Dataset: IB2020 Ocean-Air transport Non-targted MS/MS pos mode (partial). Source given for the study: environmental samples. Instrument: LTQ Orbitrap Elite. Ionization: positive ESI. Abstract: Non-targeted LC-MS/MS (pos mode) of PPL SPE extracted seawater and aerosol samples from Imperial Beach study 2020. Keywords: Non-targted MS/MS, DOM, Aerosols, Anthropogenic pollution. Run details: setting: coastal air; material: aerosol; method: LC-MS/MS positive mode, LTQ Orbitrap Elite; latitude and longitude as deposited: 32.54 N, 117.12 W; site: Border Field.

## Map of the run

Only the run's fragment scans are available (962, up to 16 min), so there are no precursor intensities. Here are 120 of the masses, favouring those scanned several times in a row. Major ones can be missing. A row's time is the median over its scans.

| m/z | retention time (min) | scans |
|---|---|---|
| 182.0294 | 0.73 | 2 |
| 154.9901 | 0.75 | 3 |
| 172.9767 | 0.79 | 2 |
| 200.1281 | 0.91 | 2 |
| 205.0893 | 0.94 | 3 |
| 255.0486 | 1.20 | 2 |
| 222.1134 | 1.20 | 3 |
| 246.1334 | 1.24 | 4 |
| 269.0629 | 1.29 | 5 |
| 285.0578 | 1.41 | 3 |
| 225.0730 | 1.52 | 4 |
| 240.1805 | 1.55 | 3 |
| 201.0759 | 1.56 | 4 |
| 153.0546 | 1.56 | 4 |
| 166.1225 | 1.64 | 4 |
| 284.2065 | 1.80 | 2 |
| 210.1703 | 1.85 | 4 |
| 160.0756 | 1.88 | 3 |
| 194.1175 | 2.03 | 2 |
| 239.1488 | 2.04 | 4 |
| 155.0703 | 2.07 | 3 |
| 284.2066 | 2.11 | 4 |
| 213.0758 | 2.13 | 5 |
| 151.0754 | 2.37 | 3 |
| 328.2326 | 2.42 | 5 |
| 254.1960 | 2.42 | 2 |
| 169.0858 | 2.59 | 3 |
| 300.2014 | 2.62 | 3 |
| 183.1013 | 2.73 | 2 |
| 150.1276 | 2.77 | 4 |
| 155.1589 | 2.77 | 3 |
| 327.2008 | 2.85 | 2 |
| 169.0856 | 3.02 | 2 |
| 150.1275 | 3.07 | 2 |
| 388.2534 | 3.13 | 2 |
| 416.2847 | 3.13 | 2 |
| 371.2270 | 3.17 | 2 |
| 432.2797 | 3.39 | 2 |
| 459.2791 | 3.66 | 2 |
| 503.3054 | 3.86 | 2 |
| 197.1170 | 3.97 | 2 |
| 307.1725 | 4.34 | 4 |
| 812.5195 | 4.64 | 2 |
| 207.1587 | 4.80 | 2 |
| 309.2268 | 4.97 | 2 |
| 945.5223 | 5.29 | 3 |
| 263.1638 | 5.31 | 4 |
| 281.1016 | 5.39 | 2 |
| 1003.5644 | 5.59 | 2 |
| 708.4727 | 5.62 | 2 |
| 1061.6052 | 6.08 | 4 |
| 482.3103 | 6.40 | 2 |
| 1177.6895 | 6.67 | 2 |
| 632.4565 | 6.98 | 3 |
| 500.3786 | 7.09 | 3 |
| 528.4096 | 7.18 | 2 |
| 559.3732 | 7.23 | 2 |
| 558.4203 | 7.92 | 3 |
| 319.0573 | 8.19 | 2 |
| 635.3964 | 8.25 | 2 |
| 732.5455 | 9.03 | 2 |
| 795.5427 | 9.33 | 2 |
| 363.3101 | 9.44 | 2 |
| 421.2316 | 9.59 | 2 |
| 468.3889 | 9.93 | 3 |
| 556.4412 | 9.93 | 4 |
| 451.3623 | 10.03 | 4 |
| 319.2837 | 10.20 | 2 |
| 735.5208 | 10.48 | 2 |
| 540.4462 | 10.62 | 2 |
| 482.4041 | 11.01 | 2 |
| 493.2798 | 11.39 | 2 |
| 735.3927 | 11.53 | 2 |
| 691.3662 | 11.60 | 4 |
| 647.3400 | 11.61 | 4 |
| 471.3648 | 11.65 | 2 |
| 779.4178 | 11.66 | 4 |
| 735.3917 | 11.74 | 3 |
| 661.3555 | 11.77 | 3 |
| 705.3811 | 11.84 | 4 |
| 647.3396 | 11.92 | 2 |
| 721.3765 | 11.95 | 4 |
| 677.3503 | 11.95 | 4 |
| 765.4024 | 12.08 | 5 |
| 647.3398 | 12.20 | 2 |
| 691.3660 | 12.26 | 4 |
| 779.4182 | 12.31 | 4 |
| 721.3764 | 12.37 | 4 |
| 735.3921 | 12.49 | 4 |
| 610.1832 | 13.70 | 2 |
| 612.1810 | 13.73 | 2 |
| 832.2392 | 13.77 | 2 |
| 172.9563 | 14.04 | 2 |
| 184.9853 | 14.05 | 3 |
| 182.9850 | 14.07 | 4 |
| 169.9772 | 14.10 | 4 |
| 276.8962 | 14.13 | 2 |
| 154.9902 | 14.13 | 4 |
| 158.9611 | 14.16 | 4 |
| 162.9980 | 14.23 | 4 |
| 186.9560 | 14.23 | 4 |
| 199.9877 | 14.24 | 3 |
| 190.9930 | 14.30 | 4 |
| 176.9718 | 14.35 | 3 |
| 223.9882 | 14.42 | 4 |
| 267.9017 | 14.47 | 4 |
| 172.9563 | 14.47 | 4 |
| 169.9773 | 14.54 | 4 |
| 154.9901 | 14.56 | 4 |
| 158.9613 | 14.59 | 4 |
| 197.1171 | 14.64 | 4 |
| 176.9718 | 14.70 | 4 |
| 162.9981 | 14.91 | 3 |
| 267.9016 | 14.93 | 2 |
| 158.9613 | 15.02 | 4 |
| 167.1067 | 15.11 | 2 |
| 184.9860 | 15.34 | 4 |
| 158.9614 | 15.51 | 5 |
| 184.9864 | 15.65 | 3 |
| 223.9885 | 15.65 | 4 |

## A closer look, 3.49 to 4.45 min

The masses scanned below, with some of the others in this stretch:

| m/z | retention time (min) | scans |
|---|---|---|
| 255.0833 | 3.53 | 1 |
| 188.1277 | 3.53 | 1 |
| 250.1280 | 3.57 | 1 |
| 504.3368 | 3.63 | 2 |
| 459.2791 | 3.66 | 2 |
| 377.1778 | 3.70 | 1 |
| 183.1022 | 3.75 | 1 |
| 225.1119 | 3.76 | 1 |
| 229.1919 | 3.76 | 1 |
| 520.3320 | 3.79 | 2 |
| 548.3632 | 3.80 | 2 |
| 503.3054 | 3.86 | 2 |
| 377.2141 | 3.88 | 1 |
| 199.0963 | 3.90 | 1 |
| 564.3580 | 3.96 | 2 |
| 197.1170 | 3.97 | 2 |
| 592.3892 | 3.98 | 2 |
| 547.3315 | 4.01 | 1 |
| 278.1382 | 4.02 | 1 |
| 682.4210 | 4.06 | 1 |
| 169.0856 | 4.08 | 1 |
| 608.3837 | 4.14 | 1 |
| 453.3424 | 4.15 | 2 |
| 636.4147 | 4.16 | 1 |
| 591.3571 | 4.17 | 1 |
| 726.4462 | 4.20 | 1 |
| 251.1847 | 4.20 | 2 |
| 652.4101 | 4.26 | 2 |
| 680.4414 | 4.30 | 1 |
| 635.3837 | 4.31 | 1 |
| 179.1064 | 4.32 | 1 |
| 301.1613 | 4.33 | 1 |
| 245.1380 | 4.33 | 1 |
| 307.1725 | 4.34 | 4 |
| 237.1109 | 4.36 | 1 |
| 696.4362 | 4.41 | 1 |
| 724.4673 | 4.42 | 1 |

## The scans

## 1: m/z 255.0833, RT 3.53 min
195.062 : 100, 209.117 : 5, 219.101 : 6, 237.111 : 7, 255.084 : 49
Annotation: Likely formula C10H16O6 ([M+Na]+, ion C10H16NaO6+).
Fragment ions:
m/z 195.062 C8H12NaO4+
m/z 255.084 C10H16NaO6+ precursor
Ranked candidates for C10H16O6 [M+Na]+:
4-acetyloxyoctanedioic acid, CC(=O)OC(CCCC(=O)O)CCC(=O)O: 0.09
3-(2-acetyloxypropan-2-yl)pentanedioic acid, CC(=O)OC(C)(C)C(CC(=O)O)CC(=O)O: 0.04
not listed: 0.87

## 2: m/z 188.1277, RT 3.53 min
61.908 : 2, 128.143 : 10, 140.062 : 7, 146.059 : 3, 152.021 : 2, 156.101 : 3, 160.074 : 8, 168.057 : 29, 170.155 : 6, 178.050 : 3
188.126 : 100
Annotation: Ion formula probably C9H18NO3+. A better scan would help confirm this.

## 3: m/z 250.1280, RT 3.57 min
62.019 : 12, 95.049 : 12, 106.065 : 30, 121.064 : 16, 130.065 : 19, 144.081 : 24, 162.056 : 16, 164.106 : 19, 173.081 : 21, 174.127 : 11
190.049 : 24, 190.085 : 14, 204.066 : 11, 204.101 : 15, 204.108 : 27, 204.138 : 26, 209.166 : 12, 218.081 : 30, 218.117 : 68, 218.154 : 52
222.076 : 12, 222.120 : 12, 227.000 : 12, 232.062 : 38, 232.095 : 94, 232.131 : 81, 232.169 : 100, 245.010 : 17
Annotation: Appears at about the same time as scan 1, and the two masses fit one molecule, C10H16O6, as [M+Na]+ there and [M+NH4]+ here. That would make the ion C10H20NO6+.

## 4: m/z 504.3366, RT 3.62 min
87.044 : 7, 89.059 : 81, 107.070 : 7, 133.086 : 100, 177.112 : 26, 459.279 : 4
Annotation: Tentatively CCOCCOCCOCCOCCOCCOCCOCCOCCOCCOCCO (C22H46O11, [M+NH4]+).
Fragment ions:
m/z 87.044 C4H7O2+
m/z 89.059 C4H9O2+
m/z 107.070 C4H11O3+
m/z 133.086 C6H13O3+
m/z 177.112 C8H17O4+
m/z 459.279 C20H43O11+
Ranked candidates for C22H46O11 [M+NH4]+:
CCOCCOCCOCCOCCOCCOCCOCCOCCOCCOCCO: 0.64
OCCOCCOCCOCCOCCCCOCCOCCOCCOCCOCCO: 0.03
not listed: 0.33

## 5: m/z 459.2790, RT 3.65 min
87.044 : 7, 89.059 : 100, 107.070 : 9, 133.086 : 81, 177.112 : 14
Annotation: Tentatively decaethylene glycol, OCCOCCOCCOCCOCCOCCOCCOCCOCCOCCO (C20H42O11, [M+H]+).
Fragment ions:
m/z 87.044 C4H7O2+
m/z 89.059 C4H9O2+
m/z 107.070 C4H11O3+
m/z 133.086 C6H13O3+
m/z 177.112 C8H17O4+
Ranked candidates for C20H42O11 [M+H]+:
decaethylene glycol, OCCOCCOCCOCCOCCOCCOCCOCCOCCOCCO: 0.70
not listed: 0.30

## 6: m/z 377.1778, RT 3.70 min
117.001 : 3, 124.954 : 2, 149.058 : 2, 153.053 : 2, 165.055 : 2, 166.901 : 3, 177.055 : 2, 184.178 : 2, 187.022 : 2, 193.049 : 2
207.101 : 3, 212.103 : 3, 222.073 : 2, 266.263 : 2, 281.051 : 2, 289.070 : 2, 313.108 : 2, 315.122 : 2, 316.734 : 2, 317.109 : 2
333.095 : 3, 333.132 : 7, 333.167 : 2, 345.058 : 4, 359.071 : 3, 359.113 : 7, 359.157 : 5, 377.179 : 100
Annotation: Ion formula probably C15H30NaO9+. This ion alone may not settle the call.

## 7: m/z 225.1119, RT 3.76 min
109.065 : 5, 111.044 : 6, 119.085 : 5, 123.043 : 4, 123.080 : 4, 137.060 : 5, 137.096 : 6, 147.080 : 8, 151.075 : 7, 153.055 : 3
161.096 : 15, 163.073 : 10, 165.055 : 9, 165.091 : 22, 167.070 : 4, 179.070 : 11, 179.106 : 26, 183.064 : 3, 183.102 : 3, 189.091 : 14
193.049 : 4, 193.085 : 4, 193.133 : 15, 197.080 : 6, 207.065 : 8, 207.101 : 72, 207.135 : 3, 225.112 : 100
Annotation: Likely formula C12H16O4 ([M+H]+, ion C12H17O4+).
Fragment ions:
m/z 109.065 C7H9O+
m/z 111.044 C6H7O2+
m/z 119.085 C9H11+
m/z 123.043 C7H7O2+
m/z 123.080 C8H11O+
m/z 137.060 C8H9O2+
m/z 137.096 C9H13O+
m/z 147.080 C10H11O+
m/z 151.075 C9H11O2+
m/z 153.055 C8H9O3+
m/z 161.096 C11H13O+
m/z 165.055 C9H9O3+
m/z 165.091 C10H13O2+
m/z 167.070 C9H11O3+
m/z 179.070 C10H11O3+
m/z 179.106 C11H15O2+
m/z 183.064 C9H11O4+
m/z 183.102 C10H15O3+
m/z 189.091 C12H13O2+
m/z 193.085 C11H13O3+
m/z 197.080 C10H13O4+
m/z 207.101 C12H15O3+
m/z 225.112 C12H17O4+ precursor

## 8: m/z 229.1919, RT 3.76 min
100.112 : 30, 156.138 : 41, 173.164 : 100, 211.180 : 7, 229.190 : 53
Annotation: Likely N-[6-(propanoylamino)hexyl]propanamide, CCC(=O)NCCCCCCNC(=O)CC (C12H24N2O2, [M+H]+).
Fragment ions:
m/z 100.112 C6H14N+
m/z 156.138 C9H18NO+ (piece *CCCCCCNC(=O)CC)
m/z 173.164 C9H21N2O+ (piece *NCCCCCCNC(=O)CC)
m/z 211.180 C12H23N2O+
m/z 229.190 C12H25N2O2+ precursor
Ranked candidates for C12H24N2O2 [M+H]+:
N-[6-(propanoylamino)hexyl]propanamide, CCC(=O)NCCCCCCNC(=O)CC: 0.74
not listed: 0.26

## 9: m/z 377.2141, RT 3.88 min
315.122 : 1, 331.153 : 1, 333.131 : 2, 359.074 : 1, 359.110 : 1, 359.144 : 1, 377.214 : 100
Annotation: Ion formula probably C16H34NaO8+. This ion alone may not settle the call.

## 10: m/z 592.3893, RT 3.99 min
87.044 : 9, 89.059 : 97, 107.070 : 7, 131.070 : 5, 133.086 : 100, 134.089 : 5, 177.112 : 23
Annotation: Likely formula C26H54O13 ([M+NH4]+, ion C26H58NO13+).
Fragment ions:
m/z 87.044 C4H7O2+
m/z 89.059 C4H9O2+
m/z 107.070 C4H11O3+
m/z 131.070 C6H11O3+
m/z 133.086 C6H13O3+
m/z 177.112 C8H17O4+
Ranked candidates for C26H54O13 [M+NH4]+:
CCOCCOCCOCCOCCOCCOCCOCCOCCOCCOCCOCCOCCO: 0.43
OCCOCCOCCOCCOCCOCCCCOCCOCCOCCOCCOCCOCCO: 0.05
not listed: 0.52

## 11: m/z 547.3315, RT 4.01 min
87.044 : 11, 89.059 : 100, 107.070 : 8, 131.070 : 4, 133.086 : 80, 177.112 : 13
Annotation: Likely dodecaethylene glycol, OCCOCCOCCOCCOCCOCCOCCOCCOCCOCCOCCOCCO (C24H50O13, [M+H]+).
Fragment ions:
m/z 87.044 C4H7O2+
m/z 89.059 C4H9O2+ (piece *CCOCCO)
m/z 107.070 C4H11O3+ (piece *OCCOCCO)
m/z 131.070 C6H11O3+
m/z 133.086 C6H13O3+ (piece *CCOCCOCCO)
m/z 177.112 C8H17O4+ (piece *CCOCCOCCOCCO)
Ranked candidates for C24H50O13 [M+H]+:
dodecaethylene glycol, OCCOCCOCCOCCOCCOCCOCCOCCOCCOCCOCCOCCO: 0.84
not listed: 0.16

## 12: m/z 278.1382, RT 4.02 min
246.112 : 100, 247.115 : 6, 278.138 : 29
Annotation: Likely formula C15H19NO4 ([M+H]+, ion C15H20NO4+).
Fragment ions:
m/z 246.112 C14H16NO3+
m/z 278.138 C15H20NO4+ precursor

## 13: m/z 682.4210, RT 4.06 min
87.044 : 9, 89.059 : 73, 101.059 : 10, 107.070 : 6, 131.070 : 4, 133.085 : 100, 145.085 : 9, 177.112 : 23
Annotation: Likely formula C29H60O16 ([M+NH4]+, ion C29H64NO16+).
Fragment ions:
m/z 87.044 C4H7O2+
m/z 89.059 C4H9O2+
m/z 101.059 C5H9O2+
m/z 107.070 C4H11O3+
m/z 131.070 C6H11O3+
m/z 133.085 C6H13O3+
m/z 145.085 C7H13O3+
m/z 177.112 C8H17O4+
Ranked candidates for C29H60O16 [M+NH4]+:
OCCOCCOCCOCCOCCOCCOCCOCC(O)COCCOCCOCCOCCOCCOCCO (in silico): 0.09
COC(O)COCCOCCOCCOCCOCCOCCOCCOCCOCCOCCOCCOCCOCCO: 0.05
OCCOCCOCCOCCOCCOCCOCC(O)CC(O)COCCOCCOCCOCCOCCOCCO (in silico): 0.03
not listed: 0.83

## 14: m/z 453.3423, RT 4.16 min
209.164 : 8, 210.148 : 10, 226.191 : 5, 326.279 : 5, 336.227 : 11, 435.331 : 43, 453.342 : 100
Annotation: Tentatively O=C1CCCCC(=O)NCCCCCCNC(=O)CCCCC(=O)NCCCCCCN1 (C24H44N4O4, [M+H]+). Likely class: Lactams.
Fragment ions:
m/z 209.164 C12H21N2O+
m/z 210.148 C12H20NO2+
m/z 226.191 C12H24N3O+
m/z 326.279 C18H36N3O2+
m/z 336.227 C18H30N3O3+
m/z 435.331 C24H43N4O3+
m/z 453.342 C24H45N4O4+ precursor
Ranked candidates for C24H44N4O4 [M+H]+:
O=C1CCCCC(=O)NCCCCCCNC(=O)CCCCC(=O)NCCCCCCN1: 0.62
O=C1CCCCCNC(=O)CCCCCNC(=O)CCCCCNC(=O)CCCCCN1: 0.08
not listed: 0.30

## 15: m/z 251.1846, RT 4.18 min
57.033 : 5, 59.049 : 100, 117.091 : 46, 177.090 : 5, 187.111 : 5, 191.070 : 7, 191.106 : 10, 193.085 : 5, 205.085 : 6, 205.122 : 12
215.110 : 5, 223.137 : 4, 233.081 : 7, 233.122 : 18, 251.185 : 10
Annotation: [M+H]+ of C12H26O5; a weak lead is Tetrapropylene glycol, CC(O)COC(C)COC(C)COC(C)CO or something close to it.
Fragment ions:
m/z 57.033 C3H5O+
m/z 59.049 C3H7O+
m/z 117.091 C6H13O2+
m/z 251.185 C12H27O5+ precursor
Ranked candidates for C12H26O5 [M+H]+:
Tetrapropylene glycol, CC(O)COC(C)COC(C)COC(C)CO: 0.26
CC(O)COCC(C)OC(C)COCC(C)O: 0.11
not listed: 0.63

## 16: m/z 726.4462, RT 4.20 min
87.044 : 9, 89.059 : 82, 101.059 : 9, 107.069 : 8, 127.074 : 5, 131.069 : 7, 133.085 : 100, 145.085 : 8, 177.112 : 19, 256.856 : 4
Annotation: Likely formula C31H64O17 ([M+NH4]+, ion C31H68NO17+).
Fragment ions:
m/z 87.044 C4H7O2+
m/z 89.059 C4H9O2+
m/z 101.059 C5H9O2+
m/z 107.069 C4H11O3+
m/z 127.074 C7H11O2+
m/z 131.069 C6H11O3+
m/z 133.085 C6H13O3+
m/z 145.085 C7H13O3+
m/z 177.112 C8H17O4+
Ranked candidates for C31H64O17 [M+NH4]+:
OCCOCCOCCOCCOCCOCCOCCOCC(O)COCCOCCOCCOCCOCCOCCOCCO (in silico): 0.07
OCCOCCOCCOCCOCCOCCOCCOCCOCC(O)COCCOCCOCCOCCOCCOCCO (in silico): 0.03
not listed: 0.90

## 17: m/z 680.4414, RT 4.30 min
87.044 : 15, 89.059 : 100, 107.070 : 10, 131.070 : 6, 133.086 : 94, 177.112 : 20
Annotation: Likely formula C30H62O15 ([M+NH4]+, ion C30H66NO15+).
Fragment ions:
m/z 87.044 C4H7O2+
m/z 89.059 C4H9O2+
m/z 107.070 C4H11O3+
m/z 131.070 C6H11O3+
m/z 133.086 C6H13O3+
m/z 177.112 C8H17O4+
Ranked candidates for C30H62O15 [M+NH4]+:
CCOCCOCCOCCOCCOCCOCCOCCOCCOCCOCCOCCOCCOCCOCCO: 0.43
OCCOCCOCCOCCOCCOCCOCCCCOCCOCCOCCOCCOCCOCCOCCO: 0.17
not listed: 0.40

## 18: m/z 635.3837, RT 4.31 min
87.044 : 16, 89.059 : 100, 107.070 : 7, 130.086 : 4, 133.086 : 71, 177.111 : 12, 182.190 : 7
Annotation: Likely HO-PEG14-OH, OCCOCCOCCOCCOCCOCCOCCOCCOCCOCCOCCOCCOCCOCCO (C28H58O15, [M+H]+).
Fragment ions:
m/z 87.044 C4H7O2+
m/z 89.059 C4H9O2+ (piece *CCOCCO)
m/z 107.070 C4H11O3+ (piece *OCCOCCO)
m/z 133.086 C6H13O3+ (piece *CCOCCOCCO)
m/z 177.111 C8H17O4+ (piece *CCOCCOCCOCCO)
Ranked candidates for C28H58O15 [M+H]+:
HO-PEG14-OH, OCCOCCOCCOCCOCCOCCOCCOCCOCCOCCOCCOCCOCCOCCO: 0.81
not listed: 0.19

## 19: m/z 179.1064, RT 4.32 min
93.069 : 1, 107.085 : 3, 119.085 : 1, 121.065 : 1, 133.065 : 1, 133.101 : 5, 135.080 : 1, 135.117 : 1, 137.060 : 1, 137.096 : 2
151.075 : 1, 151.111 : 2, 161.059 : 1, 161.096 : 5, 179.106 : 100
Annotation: Likely formula C11H14O2 ([M+H]+, ion C11H15O2+).
Fragment ions:
m/z 93.069 C7H9+
m/z 107.085 C8H11+
m/z 119.085 C9H11+
m/z 121.065 C8H9O+
m/z 133.065 C9H9O+
m/z 133.101 C10H13+
m/z 135.080 C9H11O+
m/z 135.117 C10H15+
m/z 137.060 C8H9O2+
m/z 137.096 C9H13O+
m/z 151.075 C9H11O2+
m/z 151.111 C10H15O+
m/z 161.096 C11H13O+
m/z 179.106 C11H15O2+ precursor
Ranked candidates:
Loliolide, CC1(C)CC(O)CC2(C)OC(=O)C=C12 as [M+H-H2O]+: 0.19
4a,7-dimethyl-6,8a-dihydro-5H-chromen-2-one, CC1=CC2OC(=O)C=CC2(C)CC1 as [M+H]+: 0.04
not listed: 0.77

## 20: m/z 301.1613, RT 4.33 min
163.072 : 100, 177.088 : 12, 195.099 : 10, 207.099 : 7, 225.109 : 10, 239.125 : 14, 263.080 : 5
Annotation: Likely formula C11H20N6O4 ([M+H]+, ion C11H21N6O4+).
Fragment ions:
m/z 163.072 C6H7N6+
m/z 195.099 C7H11N6O+
m/z 207.099 C8H11N6O+
m/z 225.109 C8H13N6O2+
m/z 239.125 C9H15N6O2+
Ranked candidates:
COCNc1nc(N(CO)COC)nc(N(CO)COC)n1 as [M+H-H2O]+: 0.18
COCNc1nc(NC(C)=O)nc(N(COC)COC)n1 as [M+H]+: 0.07
COCN(CO)c1nc(NCO)nc(N(COC)COC)n1 as [M+H-H2O]+: 0.06
COCNc1nc(N(C)COC)nc(N(C=O)COC)n1 as [M+H]+: 0.04
not listed: 0.65

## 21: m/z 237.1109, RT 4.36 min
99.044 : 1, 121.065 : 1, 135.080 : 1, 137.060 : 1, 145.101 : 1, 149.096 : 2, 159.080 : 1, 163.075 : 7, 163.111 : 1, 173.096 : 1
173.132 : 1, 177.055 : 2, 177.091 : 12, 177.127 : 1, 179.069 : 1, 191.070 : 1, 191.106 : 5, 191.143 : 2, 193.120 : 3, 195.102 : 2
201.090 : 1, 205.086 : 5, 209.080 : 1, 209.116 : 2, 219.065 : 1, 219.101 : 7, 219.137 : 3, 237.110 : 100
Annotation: Precursor loses H2O to 219.101, CH4O to 205.086, CH2O2 to 191.106, C2H4O2 to 177.091. Ranked ion formulas (unconfirmed): C13H17O4+ 0.88. If right, neutral C13H16O4, [M+H]+. Under C13H17O4+: assigned ions: 219.101 C13H15O3+, 209.116 C12H17O3+, 209.080 C11H13O4+, 205.086 C12H13O3+, 201.090 C13H13O2+, 195.102 C11H15O3+, 191.106 C12H15O2+, 191.070 C11H11O3+, 179.069 C10H11O3+, 177.091 C11H13O2+, 177.055 C10H9O3+, 173.096 C12H13O+, 163.111 C11H15O+, 163.075 C10H11O2+, 159.080 C11H11O+, 149.096 C10H13O+, 145.101 C11H13+, 137.060 C8H9O2+, 135.080 C9H11O+, 121.065 C8H9O+, 99.044 C5H7O2+. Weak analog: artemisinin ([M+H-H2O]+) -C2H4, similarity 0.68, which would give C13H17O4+.

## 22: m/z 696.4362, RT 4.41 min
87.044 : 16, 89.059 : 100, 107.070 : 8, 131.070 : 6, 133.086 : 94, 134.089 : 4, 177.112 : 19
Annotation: Likely HO-PEG15-OH, OCCOCCOCCOCCOCCOCCOCCOCCOCCOCCOCCOCCOCCOCCOCCO (C30H62O16, [M+NH4]+).
Fragment ions:
m/z 87.044 C4H7O2+
m/z 89.059 C4H9O2+ (piece *CCOCCO)
m/z 107.070 C4H11O3+ (piece *OCCOCCO)
m/z 131.070 C6H11O3+
m/z 133.086 C6H13O3+ (piece *CCOCCOCCO)
m/z 177.112 C8H17O4+ (piece *CCOCCOCCOCCO)
Ranked candidates for C30H62O16 [M+NH4]+:
HO-PEG15-OH, OCCOCCOCCOCCOCCOCCOCCOCCOCCOCCOCCOCCOCCOCCOCCO: 0.89
not listed: 0.11

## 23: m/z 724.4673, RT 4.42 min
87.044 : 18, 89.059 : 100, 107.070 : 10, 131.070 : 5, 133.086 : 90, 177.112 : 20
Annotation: Ion formula probably C32H70NO16+.
Fragment ions:
m/z 87.044 C4H7O2+
m/z 89.059 C4H9O2+
m/z 107.070 C4H11O3+
m/z 131.070 C6H11O3+
m/z 133.086 C6H13O3+
m/z 177.112 C8H17O4+
Ranked candidates for C32H66O16 [M+NH4]+:
OCCOCCOCCOCCOCCOCCOCCOCCCCOCCOCCOCCOCCOCCOCCOCCO (in silico): 0.11
CCOCCOCCOCCOCCOCCOCCOCCOCCOCCOCCOCCOCCOCCOCCOCCO: 0.04
not listed: 0.85

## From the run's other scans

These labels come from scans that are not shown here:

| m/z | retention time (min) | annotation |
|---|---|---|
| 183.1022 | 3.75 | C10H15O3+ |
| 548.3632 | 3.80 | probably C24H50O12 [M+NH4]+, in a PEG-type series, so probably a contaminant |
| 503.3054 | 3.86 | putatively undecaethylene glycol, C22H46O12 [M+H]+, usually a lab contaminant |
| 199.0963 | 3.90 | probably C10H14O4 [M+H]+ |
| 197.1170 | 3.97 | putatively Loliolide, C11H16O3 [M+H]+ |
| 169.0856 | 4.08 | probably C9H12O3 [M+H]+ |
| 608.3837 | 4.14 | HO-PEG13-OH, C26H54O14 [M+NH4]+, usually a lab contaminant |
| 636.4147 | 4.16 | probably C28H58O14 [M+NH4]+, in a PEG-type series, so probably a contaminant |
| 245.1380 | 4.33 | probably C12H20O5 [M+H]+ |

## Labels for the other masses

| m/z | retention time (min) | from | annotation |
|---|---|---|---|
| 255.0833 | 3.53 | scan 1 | probably C10H16O6 [M+Na]+ |
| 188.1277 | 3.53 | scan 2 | tentatively C9H18NO3+ |
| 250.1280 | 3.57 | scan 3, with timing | probably [M+NH4]+ of the molecule that gives 255.0833 (C10H16O6) |
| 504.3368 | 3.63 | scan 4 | tentatively CCOCCOCCOCCOCCOCCOCCOCCOCCOCCOCCO, C22H46O11 [M+NH4]+, usually a lab contaminant |
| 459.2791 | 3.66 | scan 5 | tentatively decaethylene glycol, C20H42O11 [M+H]+, usually a lab contaminant |
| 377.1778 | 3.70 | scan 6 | tentatively C15H30NaO9+ |
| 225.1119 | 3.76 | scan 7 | probably C12H16O4 [M+H]+ |
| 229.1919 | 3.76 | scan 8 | likely N-[6-(propanoylamino)hexyl]propanamide, C12H24N2O2 [M+H]+ |
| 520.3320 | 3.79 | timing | probably [M+NH4]+ of the molecule that gives 503.3054 (putatively undecaethylene glycol), usually a lab contaminant |
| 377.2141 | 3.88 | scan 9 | tentatively C16H34NaO8+ |
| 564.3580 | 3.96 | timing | probably [M+NH4]+ of the molecule that gives 547.3315 (likely dodecaethylene glycol), usually a lab contaminant |
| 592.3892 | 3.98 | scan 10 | probably C26H54O13 [M+NH4]+, in a PEG-type series, so probably a contaminant |
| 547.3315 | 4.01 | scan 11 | likely dodecaethylene glycol, C24H50O13 [M+H]+, usually a lab contaminant |
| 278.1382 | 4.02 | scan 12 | probably C15H19NO4 [M+H]+ |
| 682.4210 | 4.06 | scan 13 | probably C29H60O16 [M+NH4]+ |
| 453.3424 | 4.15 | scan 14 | tentatively O=C1CCCCC(=O)NCCCCCCNC(=O)CCCCC(=O)NCCCCCCN1, C24H44N4O4 [M+H]+, usually a lab contaminant |
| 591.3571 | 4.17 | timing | probably [M+H]+ of the molecule that gives 608.3837 (HO-PEG13-OH), usually a lab contaminant |
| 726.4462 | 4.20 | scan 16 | probably C31H64O17 [M+NH4]+ |
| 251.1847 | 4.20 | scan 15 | tentatively Tetrapropylene glycol or an isomer, C12H26O5 [M+H]+, usually a lab contaminant |
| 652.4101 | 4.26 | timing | probably [M+NH4]+ of the molecule that gives 635.3837 (likely HO-PEG14-OH), usually a lab contaminant |
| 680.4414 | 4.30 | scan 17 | probably C30H62O15 [M+NH4]+, in a PEG-type series, so probably a contaminant |
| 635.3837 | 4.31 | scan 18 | likely HO-PEG14-OH, C28H58O15 [M+H]+, usually a lab contaminant |
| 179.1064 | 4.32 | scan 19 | probably C11H14O2 [M+H]+ |
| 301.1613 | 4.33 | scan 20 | probably C11H20N6O4 [M+H]+ |
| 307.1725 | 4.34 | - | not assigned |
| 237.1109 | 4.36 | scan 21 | not assigned |
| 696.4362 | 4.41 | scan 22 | likely HO-PEG15-OH, C30H62O16 [M+NH4]+, usually a lab contaminant |
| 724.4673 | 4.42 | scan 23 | tentatively C32H70NO16+, in a PEG-type series, so probably a contaminant |

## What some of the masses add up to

- At 3.53 min, 2 masses probably come from one molecule, C10H16O6: 255.0833 [M+Na]+ and 250.1280 [M+NH4]+.
- At 3.86 min, 2 masses probably come from one molecule, putatively undecaethylene glycol (C22H46O12), usually a lab contaminant: 503.3054 [M+H]+ and 520.3320 [M+NH4]+.
- At 4.01 min, 2 masses probably come from one molecule, likely dodecaethylene glycol (C24H50O13), usually a lab contaminant: 547.3315 [M+H]+ and 564.3580 [M+NH4]+.
- At 4.14 min, 2 masses probably come from one molecule, HO-PEG13-OH (C26H54O14), usually a lab contaminant: 608.3837 [M+NH4]+ and 591.3571 [M+H]+.
- At 4.31 min, 2 masses probably come from one molecule, likely HO-PEG14-OH (C28H58O15), usually a lab contaminant: 635.3837 [M+H]+ and 652.4101 [M+NH4]+.